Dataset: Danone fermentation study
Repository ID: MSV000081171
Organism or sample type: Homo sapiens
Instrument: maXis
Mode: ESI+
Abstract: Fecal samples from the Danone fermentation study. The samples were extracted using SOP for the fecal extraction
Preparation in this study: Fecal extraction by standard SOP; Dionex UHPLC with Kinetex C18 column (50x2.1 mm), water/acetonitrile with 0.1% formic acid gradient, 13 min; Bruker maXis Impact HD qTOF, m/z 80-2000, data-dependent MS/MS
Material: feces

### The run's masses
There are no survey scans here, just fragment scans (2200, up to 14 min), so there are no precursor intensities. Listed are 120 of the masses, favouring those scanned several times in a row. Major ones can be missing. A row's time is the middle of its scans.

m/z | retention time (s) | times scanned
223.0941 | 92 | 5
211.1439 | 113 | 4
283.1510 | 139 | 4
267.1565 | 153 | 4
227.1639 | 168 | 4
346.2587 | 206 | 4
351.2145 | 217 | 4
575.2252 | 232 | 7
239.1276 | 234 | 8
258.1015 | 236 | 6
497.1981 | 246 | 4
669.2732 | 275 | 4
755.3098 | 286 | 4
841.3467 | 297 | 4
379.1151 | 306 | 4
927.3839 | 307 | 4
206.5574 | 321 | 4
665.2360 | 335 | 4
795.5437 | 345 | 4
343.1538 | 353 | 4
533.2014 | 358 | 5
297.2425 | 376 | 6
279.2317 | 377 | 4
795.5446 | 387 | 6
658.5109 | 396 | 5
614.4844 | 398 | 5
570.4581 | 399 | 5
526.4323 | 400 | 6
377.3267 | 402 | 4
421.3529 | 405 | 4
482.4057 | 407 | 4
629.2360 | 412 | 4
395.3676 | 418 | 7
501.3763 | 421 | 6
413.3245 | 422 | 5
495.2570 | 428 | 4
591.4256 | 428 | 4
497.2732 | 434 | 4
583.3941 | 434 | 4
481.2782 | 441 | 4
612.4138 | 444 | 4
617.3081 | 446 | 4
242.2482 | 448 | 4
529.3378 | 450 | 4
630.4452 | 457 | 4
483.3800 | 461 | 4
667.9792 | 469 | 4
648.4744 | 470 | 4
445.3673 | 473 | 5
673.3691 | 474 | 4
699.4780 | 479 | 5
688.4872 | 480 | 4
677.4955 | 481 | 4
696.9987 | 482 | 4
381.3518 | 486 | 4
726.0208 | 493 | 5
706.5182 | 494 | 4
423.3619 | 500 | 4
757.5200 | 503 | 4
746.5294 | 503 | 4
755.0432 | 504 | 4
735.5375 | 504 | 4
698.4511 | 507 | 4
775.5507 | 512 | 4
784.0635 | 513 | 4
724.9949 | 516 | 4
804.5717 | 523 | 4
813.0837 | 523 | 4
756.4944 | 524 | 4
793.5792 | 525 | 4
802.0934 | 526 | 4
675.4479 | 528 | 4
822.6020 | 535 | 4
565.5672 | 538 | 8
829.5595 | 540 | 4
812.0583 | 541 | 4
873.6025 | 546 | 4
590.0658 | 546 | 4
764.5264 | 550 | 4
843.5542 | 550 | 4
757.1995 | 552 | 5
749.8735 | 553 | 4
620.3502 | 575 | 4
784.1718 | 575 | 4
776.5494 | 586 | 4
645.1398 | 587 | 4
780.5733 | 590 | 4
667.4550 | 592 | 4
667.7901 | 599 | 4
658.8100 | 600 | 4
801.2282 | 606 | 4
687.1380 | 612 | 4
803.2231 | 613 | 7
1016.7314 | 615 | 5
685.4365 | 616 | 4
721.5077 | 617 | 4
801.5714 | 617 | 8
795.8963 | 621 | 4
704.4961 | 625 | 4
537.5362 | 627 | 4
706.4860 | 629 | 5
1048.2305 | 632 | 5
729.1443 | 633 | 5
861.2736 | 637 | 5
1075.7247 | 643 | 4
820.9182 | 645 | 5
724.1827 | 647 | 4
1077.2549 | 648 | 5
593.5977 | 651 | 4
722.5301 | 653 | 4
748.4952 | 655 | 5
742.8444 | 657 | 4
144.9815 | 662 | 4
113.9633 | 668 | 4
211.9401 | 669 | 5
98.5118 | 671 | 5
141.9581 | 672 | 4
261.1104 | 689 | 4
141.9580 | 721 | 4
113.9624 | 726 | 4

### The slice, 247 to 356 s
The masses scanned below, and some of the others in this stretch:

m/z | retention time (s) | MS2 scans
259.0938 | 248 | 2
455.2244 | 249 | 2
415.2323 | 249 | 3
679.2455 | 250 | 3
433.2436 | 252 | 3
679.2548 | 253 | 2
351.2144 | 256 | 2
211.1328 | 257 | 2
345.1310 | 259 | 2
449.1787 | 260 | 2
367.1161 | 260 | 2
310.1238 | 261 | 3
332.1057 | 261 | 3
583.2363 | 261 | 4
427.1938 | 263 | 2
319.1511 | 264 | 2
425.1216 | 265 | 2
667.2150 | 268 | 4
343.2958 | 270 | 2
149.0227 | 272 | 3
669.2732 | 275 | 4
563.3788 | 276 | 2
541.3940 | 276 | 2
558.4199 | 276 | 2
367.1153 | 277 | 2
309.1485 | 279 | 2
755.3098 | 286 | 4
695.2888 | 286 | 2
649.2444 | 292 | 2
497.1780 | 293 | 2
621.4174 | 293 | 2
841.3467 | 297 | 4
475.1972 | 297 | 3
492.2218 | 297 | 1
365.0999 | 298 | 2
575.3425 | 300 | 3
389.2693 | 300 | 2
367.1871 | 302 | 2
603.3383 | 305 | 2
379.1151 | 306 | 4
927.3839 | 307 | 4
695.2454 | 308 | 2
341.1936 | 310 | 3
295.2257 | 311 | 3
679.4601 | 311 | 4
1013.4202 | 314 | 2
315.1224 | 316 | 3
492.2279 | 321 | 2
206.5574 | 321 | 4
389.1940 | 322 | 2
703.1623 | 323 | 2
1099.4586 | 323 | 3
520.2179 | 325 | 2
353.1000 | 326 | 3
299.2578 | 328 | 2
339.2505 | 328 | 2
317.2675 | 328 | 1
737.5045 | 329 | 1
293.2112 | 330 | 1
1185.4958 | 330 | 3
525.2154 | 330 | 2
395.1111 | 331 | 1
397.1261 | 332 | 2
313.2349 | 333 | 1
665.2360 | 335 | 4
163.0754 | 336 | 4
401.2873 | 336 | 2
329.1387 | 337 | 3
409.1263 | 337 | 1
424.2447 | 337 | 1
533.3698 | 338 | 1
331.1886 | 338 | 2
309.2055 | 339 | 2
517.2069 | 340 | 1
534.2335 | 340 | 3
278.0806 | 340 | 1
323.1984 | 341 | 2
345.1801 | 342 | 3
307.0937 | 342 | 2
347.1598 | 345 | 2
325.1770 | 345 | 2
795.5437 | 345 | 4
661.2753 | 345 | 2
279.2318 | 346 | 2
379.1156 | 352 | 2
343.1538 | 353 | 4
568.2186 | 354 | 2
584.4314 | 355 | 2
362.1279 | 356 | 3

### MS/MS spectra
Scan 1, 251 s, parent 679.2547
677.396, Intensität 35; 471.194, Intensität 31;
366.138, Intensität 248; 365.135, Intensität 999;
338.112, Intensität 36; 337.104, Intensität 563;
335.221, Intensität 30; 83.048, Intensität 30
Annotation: Tentative formulas, best first: C28H43N2O17+, score 0.09.

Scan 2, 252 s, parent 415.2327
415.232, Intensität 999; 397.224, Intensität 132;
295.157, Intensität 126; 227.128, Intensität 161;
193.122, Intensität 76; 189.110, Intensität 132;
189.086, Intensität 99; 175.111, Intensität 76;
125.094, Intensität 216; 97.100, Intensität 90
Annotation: Composition C21H35O8+; not identified further. A better scan would help confirm this.

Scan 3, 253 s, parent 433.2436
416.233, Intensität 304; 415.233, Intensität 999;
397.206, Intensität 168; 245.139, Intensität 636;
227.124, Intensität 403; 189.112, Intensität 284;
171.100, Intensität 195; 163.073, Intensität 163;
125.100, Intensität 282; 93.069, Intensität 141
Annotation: Tentative composition C21H37O9+.
Peak formulas, by exact mass:
  93.069: C7H9+
  171.100: C9H15O3+
  189.112: C9H17O4+
  245.139: C12H21O5+ (C9H16O4 lost)
  415.233: C21H35O8+ (H2O lost)

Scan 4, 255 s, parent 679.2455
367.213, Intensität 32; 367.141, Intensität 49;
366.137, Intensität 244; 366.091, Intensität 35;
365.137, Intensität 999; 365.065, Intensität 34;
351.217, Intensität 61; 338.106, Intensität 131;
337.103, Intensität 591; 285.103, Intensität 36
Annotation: Tentative composition C35H35N8O5S+. A better scan would help confirm this. Estimated probability 0.72.
Structure candidates for C35H34N8O5S [M+H]+, most likely first:
  [C-]#[N+]C(=Cc1cc2c(s1)-c1ccc(N(C)CCOC(=O)NCc3ccc(COc4nc(N)nc5nc[nH]c45)cc3)cc1C2(C)C)C(=O)OC (0.20)
  COC(=O)C(C#N)=Cc1cc2c(s1)-c1ccc(N(C)CCOC(=O)NCc3ccc(COc4nc(N)nc5nc[nH]c45)cc3)cc1C2(C)C (0.11)
  something else (0.69)

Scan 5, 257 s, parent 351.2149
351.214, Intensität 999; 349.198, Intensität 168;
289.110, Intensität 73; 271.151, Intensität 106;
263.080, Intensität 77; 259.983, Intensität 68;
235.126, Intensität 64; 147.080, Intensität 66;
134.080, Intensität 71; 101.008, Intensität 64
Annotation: Tentative composition C20H31O5+. A better scan would help confirm this.

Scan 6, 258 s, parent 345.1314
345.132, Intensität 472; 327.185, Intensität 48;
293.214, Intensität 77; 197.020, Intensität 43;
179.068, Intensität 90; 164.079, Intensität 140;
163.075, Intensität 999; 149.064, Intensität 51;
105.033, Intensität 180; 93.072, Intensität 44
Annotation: C19H21O6+; most likely C19H20O6 as [M+H]+. No structure assigned. A better scan would help confirm this. Estimated probability 0.77.
Peak formulas, by exact mass:
  105.033: C7H5O+
  163.075: C10H11O2+ (C9H10O4 lost)
  345.132: C19H21O6+ (precursor)

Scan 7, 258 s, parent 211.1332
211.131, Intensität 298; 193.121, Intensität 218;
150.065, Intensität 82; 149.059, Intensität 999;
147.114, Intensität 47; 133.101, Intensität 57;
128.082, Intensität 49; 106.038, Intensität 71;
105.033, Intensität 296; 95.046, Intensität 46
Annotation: C12H19O3+; most likely C12H18O3 as [M+H]+. No structure assigned. A better scan would help confirm this. Estimated probability 0.79.
Peak formulas, by exact mass:
  105.033: C7H5O+
  133.101: C10H13+ (C2H6O3 lost)
  149.059: C9H9O2+
  193.121: C12H17O2+ (H2O lost)
  211.131: C12H19O3+ (precursor)

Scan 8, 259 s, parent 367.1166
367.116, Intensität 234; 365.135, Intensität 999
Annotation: Tentative composition C19H20NaO6+. A better scan would help confirm this. Some main peaks are unassigned, so the spectrum may be mixed.

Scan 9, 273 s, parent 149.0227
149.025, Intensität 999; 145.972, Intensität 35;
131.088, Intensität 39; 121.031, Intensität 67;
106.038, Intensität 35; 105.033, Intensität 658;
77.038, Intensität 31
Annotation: Composition C8H5O3+; not identified further. Estimated probability 1.00.
Peak formulas, by exact mass:
  77.038: C6H5+ (C2O3 lost)
  105.033: C7H5O+ (CO2 lost)
  149.025: C8H5O3+ (precursor)

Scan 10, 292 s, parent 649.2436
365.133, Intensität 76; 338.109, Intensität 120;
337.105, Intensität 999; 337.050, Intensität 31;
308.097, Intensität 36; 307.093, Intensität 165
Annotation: Tentative formulas, best first: C27H41N2O16+, score 0.38.

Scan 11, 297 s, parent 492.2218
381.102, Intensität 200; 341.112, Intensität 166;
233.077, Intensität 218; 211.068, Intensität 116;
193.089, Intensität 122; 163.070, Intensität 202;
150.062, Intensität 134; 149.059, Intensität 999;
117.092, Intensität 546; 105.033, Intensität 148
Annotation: Tentative composition C25H34NO9+. Another ion of the same compound would help confirm this. Estimated probability 0.76.
Peak formulas, by exact mass:
  105.033: C7H5O+
  117.092: C6H13O2+
  149.059: C9H9O2+
  193.089: C14H11N+•

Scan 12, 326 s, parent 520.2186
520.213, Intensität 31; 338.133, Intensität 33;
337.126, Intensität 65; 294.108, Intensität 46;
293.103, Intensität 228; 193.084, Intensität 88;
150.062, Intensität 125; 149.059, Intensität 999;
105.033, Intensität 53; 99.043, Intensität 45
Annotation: C26H34NO10+; most likely C26H30O10 as [M+NH4]+. No structure assigned. Estimated probability 0.95. Class: Benzene and substituted derivatives.
Structure candidates for C26H30O10 [M+NH4]+, most likely first:
  O=C(CCC(=O)OCCOCCOC(=O)c1ccccc1)OCCOCCOC(=O)c1ccccc1 (in silico) (0.23)
  something else (0.77)
Peak formulas, by exact mass:
  99.043: C5H7O2+
  105.033: C7H5O+
  149.059: C9H9O2+
  293.103: C15H17O6+
  337.126: C17H21O7+ (C9H13NO3 lost)
  520.213: C26H34NO10+ (precursor)

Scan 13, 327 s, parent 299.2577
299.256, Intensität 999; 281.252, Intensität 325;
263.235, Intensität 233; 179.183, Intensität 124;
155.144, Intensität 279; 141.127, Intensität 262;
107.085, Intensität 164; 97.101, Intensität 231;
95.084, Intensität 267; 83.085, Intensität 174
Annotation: Composition C18H35O3+; not identified further.

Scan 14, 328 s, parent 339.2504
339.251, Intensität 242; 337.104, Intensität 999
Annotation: Tentative composition C18H36NaO4+. Some main peaks are unassigned, so the spectrum may be mixed.

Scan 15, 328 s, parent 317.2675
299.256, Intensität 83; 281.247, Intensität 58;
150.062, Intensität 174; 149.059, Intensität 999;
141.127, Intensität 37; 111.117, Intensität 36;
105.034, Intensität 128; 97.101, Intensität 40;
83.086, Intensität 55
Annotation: C18H37O4+; most likely C18H36O4 as [M+H]+. No structure assigned.

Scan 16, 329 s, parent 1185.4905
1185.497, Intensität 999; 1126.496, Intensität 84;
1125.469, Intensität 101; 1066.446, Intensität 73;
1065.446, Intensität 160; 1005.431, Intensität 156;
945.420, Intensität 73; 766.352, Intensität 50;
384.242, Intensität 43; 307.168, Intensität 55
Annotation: Mass differences fit C2H4O2 to 1125.469, C6H12O6 to 1005.431.

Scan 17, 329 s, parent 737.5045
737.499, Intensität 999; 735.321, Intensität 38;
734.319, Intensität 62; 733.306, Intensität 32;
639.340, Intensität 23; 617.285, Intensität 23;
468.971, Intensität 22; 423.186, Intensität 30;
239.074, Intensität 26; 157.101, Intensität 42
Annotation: Tentative composition C36H74NaO13+. Another ion of the same compound would help confirm this.

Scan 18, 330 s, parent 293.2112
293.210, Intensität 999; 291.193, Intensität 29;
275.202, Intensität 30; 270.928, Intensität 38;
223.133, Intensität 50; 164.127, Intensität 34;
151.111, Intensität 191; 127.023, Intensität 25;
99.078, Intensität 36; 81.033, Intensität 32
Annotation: Composition C18H29O3+; not identified further.

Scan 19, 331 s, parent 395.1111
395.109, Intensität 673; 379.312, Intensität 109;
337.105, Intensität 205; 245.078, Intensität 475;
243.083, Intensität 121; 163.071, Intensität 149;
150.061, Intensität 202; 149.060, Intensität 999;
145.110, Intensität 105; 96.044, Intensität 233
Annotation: Tentative composition C20H20NaO7+. A better scan would help confirm this. Estimated probability 0.78.
Peak formulas, by exact mass:
  149.060: C9H9O2+
  245.078: C12H14NaO4+ (C8H6O3 lost)
  395.109: C20H20NaO7+ (precursor)

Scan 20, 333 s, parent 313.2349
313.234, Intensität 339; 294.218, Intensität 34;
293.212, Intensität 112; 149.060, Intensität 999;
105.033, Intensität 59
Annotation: Composition C16H34NaO4+; not identified further. Another ion of the same compound would help confirm this.

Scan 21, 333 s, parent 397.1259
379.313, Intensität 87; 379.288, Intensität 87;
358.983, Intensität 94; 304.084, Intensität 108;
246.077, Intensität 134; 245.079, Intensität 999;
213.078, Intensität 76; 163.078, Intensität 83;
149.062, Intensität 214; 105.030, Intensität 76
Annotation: Tentative composition C20H22NaO7+. Estimated probability 0.80.

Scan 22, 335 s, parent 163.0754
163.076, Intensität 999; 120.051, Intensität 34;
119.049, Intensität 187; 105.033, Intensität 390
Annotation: C10H11O2+; most likely C10H10O2 as [M+H]+. No structure assigned. Estimated probability 0.90.
Structure candidates for C10H10O2 [M+H]+, most likely first:
  1-methoxy-3-(2-methoxyethynyl)benzene, COC#Cc1cccc(OC)c1 (0.37)
  Allyl benzoate, C=CCOC(=O)c1ccccc1 (0.09)
  Benzoylacetone, CC(=O)CC(=O)c1ccccc1 (0.08)
  something else (0.46)
Peak formulas, by exact mass:
  105.033: C7H5O+ (C3H6O lost)
  119.049: C8H7O+ (C2H4O lost)
  163.076: C10H11O2+ (precursor)

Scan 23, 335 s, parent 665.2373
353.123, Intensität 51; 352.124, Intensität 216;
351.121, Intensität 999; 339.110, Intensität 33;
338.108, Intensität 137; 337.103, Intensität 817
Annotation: Level 4: C20H46N2O20P+.
Peak formulas, by exact mass:
  351.121: C14H24O8P+

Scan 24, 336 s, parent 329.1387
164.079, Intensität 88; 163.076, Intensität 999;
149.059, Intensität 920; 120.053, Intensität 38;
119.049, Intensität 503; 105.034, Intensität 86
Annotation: C19H21O5+; most likely C19H20O5 as [M+H]+. No structure assigned. A better scan would help confirm this. Estimated probability 0.74.
Peak formulas, by exact mass:
  105.034: C7H5O+
  119.049: C8H7O+
  149.059: C9H9O2+ (C10H12O3 lost)
  163.076: C10H11O2+ (C9H10O3 lost)

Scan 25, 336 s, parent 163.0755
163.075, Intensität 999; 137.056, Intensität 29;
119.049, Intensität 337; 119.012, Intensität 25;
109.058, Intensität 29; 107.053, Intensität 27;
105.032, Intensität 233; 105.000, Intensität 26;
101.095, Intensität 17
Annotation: C10H11O2+; most likely C10H10O2 as [M+H]+. No structure assigned. Estimated probability 0.91.
Structure candidates for C10H10O2 [M+H]+, most likely first:
  2,3-dihydrocycloocta[b][1,4]dioxine, C1=CC=C2OCCOC2=CC=C1 (0.17)
  Allyl benzoate, C=CCOC(=O)c1ccccc1 (0.07)
  something else (0.76)
Peak formulas, by exact mass:
  119.049: C8H7O+ (C2H4O lost)
  163.075: C10H11O2+ (precursor)

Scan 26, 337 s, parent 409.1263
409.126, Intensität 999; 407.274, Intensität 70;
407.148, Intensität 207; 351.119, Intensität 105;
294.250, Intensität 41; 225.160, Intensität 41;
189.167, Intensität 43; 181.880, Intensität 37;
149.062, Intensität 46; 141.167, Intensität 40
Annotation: Tentative composition C21H22NaO7+.

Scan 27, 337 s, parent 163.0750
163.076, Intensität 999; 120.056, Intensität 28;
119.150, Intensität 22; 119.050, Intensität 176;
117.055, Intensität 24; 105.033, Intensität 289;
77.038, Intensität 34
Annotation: Composition C10H11O2+; not identified further. Estimated probability 1.00.
Structure candidates for C10H10O2 [M+H]+, most likely first:
  Benzoylacetone, CC(=O)CC(=O)c1ccccc1 (0.08)
  Spiro[bicyclo[4.2.0]octa-1,3,5-triene-7,2'-[1,3]dioxolane], c1ccc2c(c1)CC21OCCO1 (0.07)
  Allyl benzoate, C=CCOC(=O)c1ccccc1 (0.04)
  something else (0.81)
Peak formulas, by exact mass:
  77.038: C6H5+ (C4H6O2 lost)
  105.033: C7H5O+ (C3H6O lost)
  119.050: C8H7O+ (C2H4O lost)
  163.076: C10H11O2+ (precursor)

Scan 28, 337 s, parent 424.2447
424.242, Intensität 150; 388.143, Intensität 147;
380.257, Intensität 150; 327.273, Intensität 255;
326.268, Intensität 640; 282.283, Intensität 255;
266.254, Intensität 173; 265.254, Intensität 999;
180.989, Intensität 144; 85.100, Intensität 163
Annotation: Tentative composition C19H39NO7P+. A better scan would help confirm this.

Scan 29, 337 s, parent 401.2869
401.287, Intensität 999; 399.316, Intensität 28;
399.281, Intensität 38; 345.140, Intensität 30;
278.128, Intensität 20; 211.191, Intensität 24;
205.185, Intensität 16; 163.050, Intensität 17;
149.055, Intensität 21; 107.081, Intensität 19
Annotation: Tentative composition C20H42NaO6+. Another ion of the same compound would help confirm this.

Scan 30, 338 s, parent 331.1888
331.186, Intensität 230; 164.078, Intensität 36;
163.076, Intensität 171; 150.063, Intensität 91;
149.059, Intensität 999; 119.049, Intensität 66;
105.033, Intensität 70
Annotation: [M+Na]+ of C18H28O4; best candidate, uncertain: 2-(2-heptoxyethoxy)ethyl benzoate, CCCCCCCOCCOCCOC(=O)c1ccccc1. Estimated probability 0.57.
Structure candidates for C18H28O4 [M+Na]+, most likely first:
  2-(2-heptoxyethoxy)ethyl benzoate, CCCCCCCOCCOCCOC(=O)c1ccccc1 (0.57)
  something else (0.43)
Peak formulas, by exact mass:
  105.033: C7H5O+
  119.049: C8H7O+
  149.059: C9H9O2+ (C9H19NaO2 lost)
  163.076: C10H11O2+ (C8H17NaO2 lost)
  331.186: C18H28NaO4+ (precursor)

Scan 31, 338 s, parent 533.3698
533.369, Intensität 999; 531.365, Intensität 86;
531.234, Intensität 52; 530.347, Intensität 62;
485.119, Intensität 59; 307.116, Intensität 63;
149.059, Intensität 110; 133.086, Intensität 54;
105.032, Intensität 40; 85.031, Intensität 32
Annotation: Low-mass fragments fit 133.086 C6H13O3+. Often a marker: 133.086 (polyethylene glycol unit); isomers are possible.

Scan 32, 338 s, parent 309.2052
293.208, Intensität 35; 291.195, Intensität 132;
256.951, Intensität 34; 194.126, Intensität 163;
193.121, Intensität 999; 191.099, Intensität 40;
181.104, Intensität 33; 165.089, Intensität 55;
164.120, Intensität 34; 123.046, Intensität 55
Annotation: Appears at about the same time as scan 30, and the two masses fit one molecule, C18H28O4, as [M+Na]+ there and [M+H]+ here. The ion is then C18H29O4+.
Peak formulas, by exact mass:
  193.121: C12H17O2+ (C6H12O2 lost)
  291.195: C18H27O3+ (H2O lost)

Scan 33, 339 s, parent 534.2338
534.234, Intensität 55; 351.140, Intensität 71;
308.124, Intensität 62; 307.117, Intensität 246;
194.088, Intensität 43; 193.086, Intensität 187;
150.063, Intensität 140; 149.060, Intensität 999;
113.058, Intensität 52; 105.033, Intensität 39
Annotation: C27H36NO10+; most likely C27H32O10 as [M+NH4]+. No structure assigned. Estimated probability 0.96.
Structure candidates for C27H32O10 [M+NH4]+, most likely first:
  O=C(CCCC(=O)OCCOCCOC(=O)c1ccccc1)OCCOCCOC(=O)c1ccccc1 (in silico) (0.20)
  something else (0.80)
Peak formulas, by exact mass:
  149.060: C9H9O2+
  193.086: C11H13O3+
  307.117: C16H19O6+
  534.234: C27H36NO10+ (precursor)

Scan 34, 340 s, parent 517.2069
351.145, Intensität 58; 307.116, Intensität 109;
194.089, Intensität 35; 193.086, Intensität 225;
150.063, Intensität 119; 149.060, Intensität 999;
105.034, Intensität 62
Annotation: Comes out with scan 33, and together they fit one molecule, C27H32O10, as [M+NH4]+ there and [M+H]+ here. So this ion is probably C27H33O10+.
Structure candidates for C27H32O10 [M+H]+, most likely first:
  O=C(CCCC(=O)OCCOCCOC(=O)c1ccccc1)OCCOCCOC(=O)c1ccccc1 (in silico) (0.15)
  CC(C)(C(=O)OCCOCCOC(=O)c1ccccc1)C(=O)OCCOCCOC(=O)c1ccccc1 (in silico) (0.03)
  something else (0.82)
Peak formulas, by exact mass:
  105.034: C7H5O+
  149.060: C9H9O2+
  193.086: C11H13O3+
  307.116: C16H19O6+
  351.145: C18H23O7+ (C9H10O3 lost)

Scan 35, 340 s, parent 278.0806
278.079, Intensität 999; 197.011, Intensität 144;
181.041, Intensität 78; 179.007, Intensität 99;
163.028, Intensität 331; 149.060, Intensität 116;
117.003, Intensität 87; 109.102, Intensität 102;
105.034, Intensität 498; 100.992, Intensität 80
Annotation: Low-mass fragments fit 109.102 C8H13+.

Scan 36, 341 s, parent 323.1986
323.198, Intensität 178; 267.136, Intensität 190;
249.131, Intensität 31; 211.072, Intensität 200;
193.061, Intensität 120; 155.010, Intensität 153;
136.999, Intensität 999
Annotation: Likely butyl 3-dibutoxyphosphorylpropanoate, CCCCOC(=O)CCP(=O)(OCCCC)OCCCC (C15H31O5P, [M+H]+). Estimated probability 0.72. Class: Organic phosphonic acids and derivatives.
Structure candidates for C15H31O5P [M+H]+, most likely first:
  butyl 3-dibutoxyphosphorylpropanoate, CCCCOC(=O)CCP(=O)(OCCCC)OCCCC (0.72)
  something else (0.28)
Peak formulas, by exact mass:
  136.999: C3H6O4P+ (C12H26O lost)
  155.010: C3H8O5P+ (C12H24 lost)
  211.072: C7H16O5P+ (C8H16 lost)
  267.136: C11H24O5P+ (C4H8 lost)
  323.198: C15H32O5P+ (precursor)

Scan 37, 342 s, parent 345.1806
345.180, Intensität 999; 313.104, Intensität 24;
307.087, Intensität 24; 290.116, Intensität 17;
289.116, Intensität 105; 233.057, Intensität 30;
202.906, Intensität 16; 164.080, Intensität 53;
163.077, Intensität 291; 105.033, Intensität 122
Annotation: Comes out with scan 36, and together they fit one molecule, C15H31O5P, as [M+H]+ there and [M+Na]+ here. Without that clue: Composition C19H25N2O4+; not identified further. A better scan would help confirm this.

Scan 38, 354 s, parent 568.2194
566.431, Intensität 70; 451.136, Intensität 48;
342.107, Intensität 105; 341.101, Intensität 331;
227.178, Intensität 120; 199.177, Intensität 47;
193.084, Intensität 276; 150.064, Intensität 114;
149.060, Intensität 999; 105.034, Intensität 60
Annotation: C30H34NO10+; most likely C30H30O10 as [M+NH4]+. No structure assigned. Estimated probability 0.97.
Structure candidates for C30H30O10 [M+NH4]+, most likely first:
  O=C(OCCOCCOC(=O)c1ccccc1C(=O)OCCOCCOC(=O)c1ccccc1)c1ccccc1 (in silico) (0.15)
  O=C(OCCOCCOC(=O)c1ccc(C(=O)OCCOCCOC(=O)c2ccccc2)cc1)c1ccccc1 (in silico) (0.06)
  something else (0.79)
Peak formulas, by exact mass:
  105.034: C7H5O+
  149.060: C9H9O2+
  227.178: C17H23+
  341.101: C19H17O6+
  451.136: C25H23O8+ (C5H11NO2 lost)

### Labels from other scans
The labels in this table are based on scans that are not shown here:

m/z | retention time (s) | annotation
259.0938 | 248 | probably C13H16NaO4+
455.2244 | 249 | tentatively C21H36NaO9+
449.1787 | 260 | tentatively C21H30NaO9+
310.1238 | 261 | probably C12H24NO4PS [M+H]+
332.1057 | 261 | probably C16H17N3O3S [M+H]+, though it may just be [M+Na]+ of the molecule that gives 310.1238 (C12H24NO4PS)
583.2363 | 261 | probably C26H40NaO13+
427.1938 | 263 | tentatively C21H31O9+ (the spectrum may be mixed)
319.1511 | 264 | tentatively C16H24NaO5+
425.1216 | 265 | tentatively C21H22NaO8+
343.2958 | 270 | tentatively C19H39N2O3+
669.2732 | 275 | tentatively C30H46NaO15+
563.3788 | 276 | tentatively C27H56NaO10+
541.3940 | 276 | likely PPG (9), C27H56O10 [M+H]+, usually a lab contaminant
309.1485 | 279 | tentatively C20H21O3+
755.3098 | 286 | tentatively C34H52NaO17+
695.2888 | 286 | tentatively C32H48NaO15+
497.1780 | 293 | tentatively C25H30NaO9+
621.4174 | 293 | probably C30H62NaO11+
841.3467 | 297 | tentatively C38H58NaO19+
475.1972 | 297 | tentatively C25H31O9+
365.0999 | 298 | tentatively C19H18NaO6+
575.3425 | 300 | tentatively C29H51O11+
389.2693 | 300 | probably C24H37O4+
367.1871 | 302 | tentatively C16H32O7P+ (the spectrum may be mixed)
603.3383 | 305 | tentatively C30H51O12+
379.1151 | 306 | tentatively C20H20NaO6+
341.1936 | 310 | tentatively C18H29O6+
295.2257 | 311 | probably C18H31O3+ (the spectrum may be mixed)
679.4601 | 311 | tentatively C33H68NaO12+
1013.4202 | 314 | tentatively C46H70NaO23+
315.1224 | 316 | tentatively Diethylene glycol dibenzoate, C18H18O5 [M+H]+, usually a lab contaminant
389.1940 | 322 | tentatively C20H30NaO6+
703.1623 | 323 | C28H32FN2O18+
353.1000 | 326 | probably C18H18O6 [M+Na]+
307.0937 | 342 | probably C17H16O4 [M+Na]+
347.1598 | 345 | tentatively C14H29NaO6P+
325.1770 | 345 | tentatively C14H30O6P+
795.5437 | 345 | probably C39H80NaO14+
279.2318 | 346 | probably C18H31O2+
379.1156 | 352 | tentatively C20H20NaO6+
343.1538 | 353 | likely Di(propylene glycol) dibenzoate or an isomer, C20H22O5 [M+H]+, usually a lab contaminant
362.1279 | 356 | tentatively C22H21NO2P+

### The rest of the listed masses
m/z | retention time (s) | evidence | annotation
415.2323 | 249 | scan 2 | probably C21H35O8+
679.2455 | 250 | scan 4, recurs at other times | tentatively C35H35N8O5S+ (perhaps background, or a peak's tail)
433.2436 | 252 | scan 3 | tentatively C21H37O9+
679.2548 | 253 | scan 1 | unknown
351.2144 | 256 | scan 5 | tentatively C20H31O5+
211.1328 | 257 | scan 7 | probably C12H18O3 [M+H]+
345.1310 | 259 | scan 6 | probably C19H20O6 [M+H]+
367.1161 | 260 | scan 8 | tentatively C19H20NaO6+ (the spectrum may be mixed)
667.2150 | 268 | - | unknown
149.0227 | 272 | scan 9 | C8H5O3+
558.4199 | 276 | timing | probably [M+NH4]+ of the molecule that gives 541.3940 (likely PPG (9)), usually a lab contaminant
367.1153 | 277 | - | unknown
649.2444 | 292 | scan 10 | unknown
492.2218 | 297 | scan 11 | tentatively C25H34NO9+
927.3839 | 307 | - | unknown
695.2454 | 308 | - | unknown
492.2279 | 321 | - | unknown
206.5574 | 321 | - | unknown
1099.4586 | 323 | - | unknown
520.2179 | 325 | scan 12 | probably C26H30O10 [M+NH4]+
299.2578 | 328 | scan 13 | probably C18H35O3+
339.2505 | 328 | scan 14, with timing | probably [M+Na]+ of the molecule that gives 317.2675 (C18H36O4)
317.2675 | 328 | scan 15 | probably C18H36O4 [M+H]+
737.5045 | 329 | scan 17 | tentatively C36H74NaO13+
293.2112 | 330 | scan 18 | probably C18H29O3+
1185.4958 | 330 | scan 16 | unknown
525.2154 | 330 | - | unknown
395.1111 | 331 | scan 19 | tentatively C20H20NaO7+
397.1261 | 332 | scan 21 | tentatively C20H22NaO7+
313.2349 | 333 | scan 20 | probably C16H34NaO4+
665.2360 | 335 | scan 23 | C20H46N2O20P+
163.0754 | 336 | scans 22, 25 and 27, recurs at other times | probably C10H10O2 [M+H]+ (perhaps background, or a peak's tail)
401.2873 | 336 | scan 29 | tentatively C20H42NaO6+
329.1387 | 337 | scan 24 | probably C19H20O5 [M+H]+
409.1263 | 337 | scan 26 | tentatively C21H22NaO7+
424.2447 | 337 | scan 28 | tentatively C19H39NO7P+
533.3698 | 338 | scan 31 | unknown
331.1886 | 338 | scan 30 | tentatively 2-(2-heptoxyethoxy)ethyl benzoate, C18H28O4 [M+Na]+, usually a lab contaminant
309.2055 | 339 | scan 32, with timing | probably [M+H]+ of the molecule that gives 331.1886 (tentatively 2-(2-heptoxyethoxy)ethyl benzoate), usually a lab contaminant
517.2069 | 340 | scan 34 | probably C27H32O10 [M+H]+
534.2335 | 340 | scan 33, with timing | probably [M+NH4]+ of the molecule that gives 517.2069 (C27H32O10)
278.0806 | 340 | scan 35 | unknown
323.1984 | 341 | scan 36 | likely butyl 3-dibutoxyphosphorylpropanoate, C15H31O5P [M+H]+, usually a lab contaminant
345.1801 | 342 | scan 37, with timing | probably C19H25N2O4+, though it may just be [M+Na]+ of the molecule that gives 323.1984 (likely butyl 3-dibutoxyphosphorylpropanoate), usually a lab contaminant
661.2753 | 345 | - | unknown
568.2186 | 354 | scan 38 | probably C30H30O10 [M+NH4]+
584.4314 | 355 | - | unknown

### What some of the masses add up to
- At 276 s, 2 masses probably come from one molecule, likely PPG (9) (C27H56O10), usually a lab contaminant: 541.3940 [M+H]+ and 558.4199 [M+NH4]+.
- At 328 s, 2 masses probably come from one molecule, C18H36O4: 317.2675 [M+H]+ and 339.2505 [M+Na]+.
- At 338 s, 2 masses probably come from one molecule, tentatively 2-(2-heptoxyethoxy)ethyl benzoate (C18H28O4), usually a lab contaminant: 331.1886 [M+Na]+ and 309.2055 [M+H]+.
- At 340 s, 2 masses probably come from one molecule, C27H32O10: 517.2069 [M+H]+ and 534.2335 [M+NH4]+.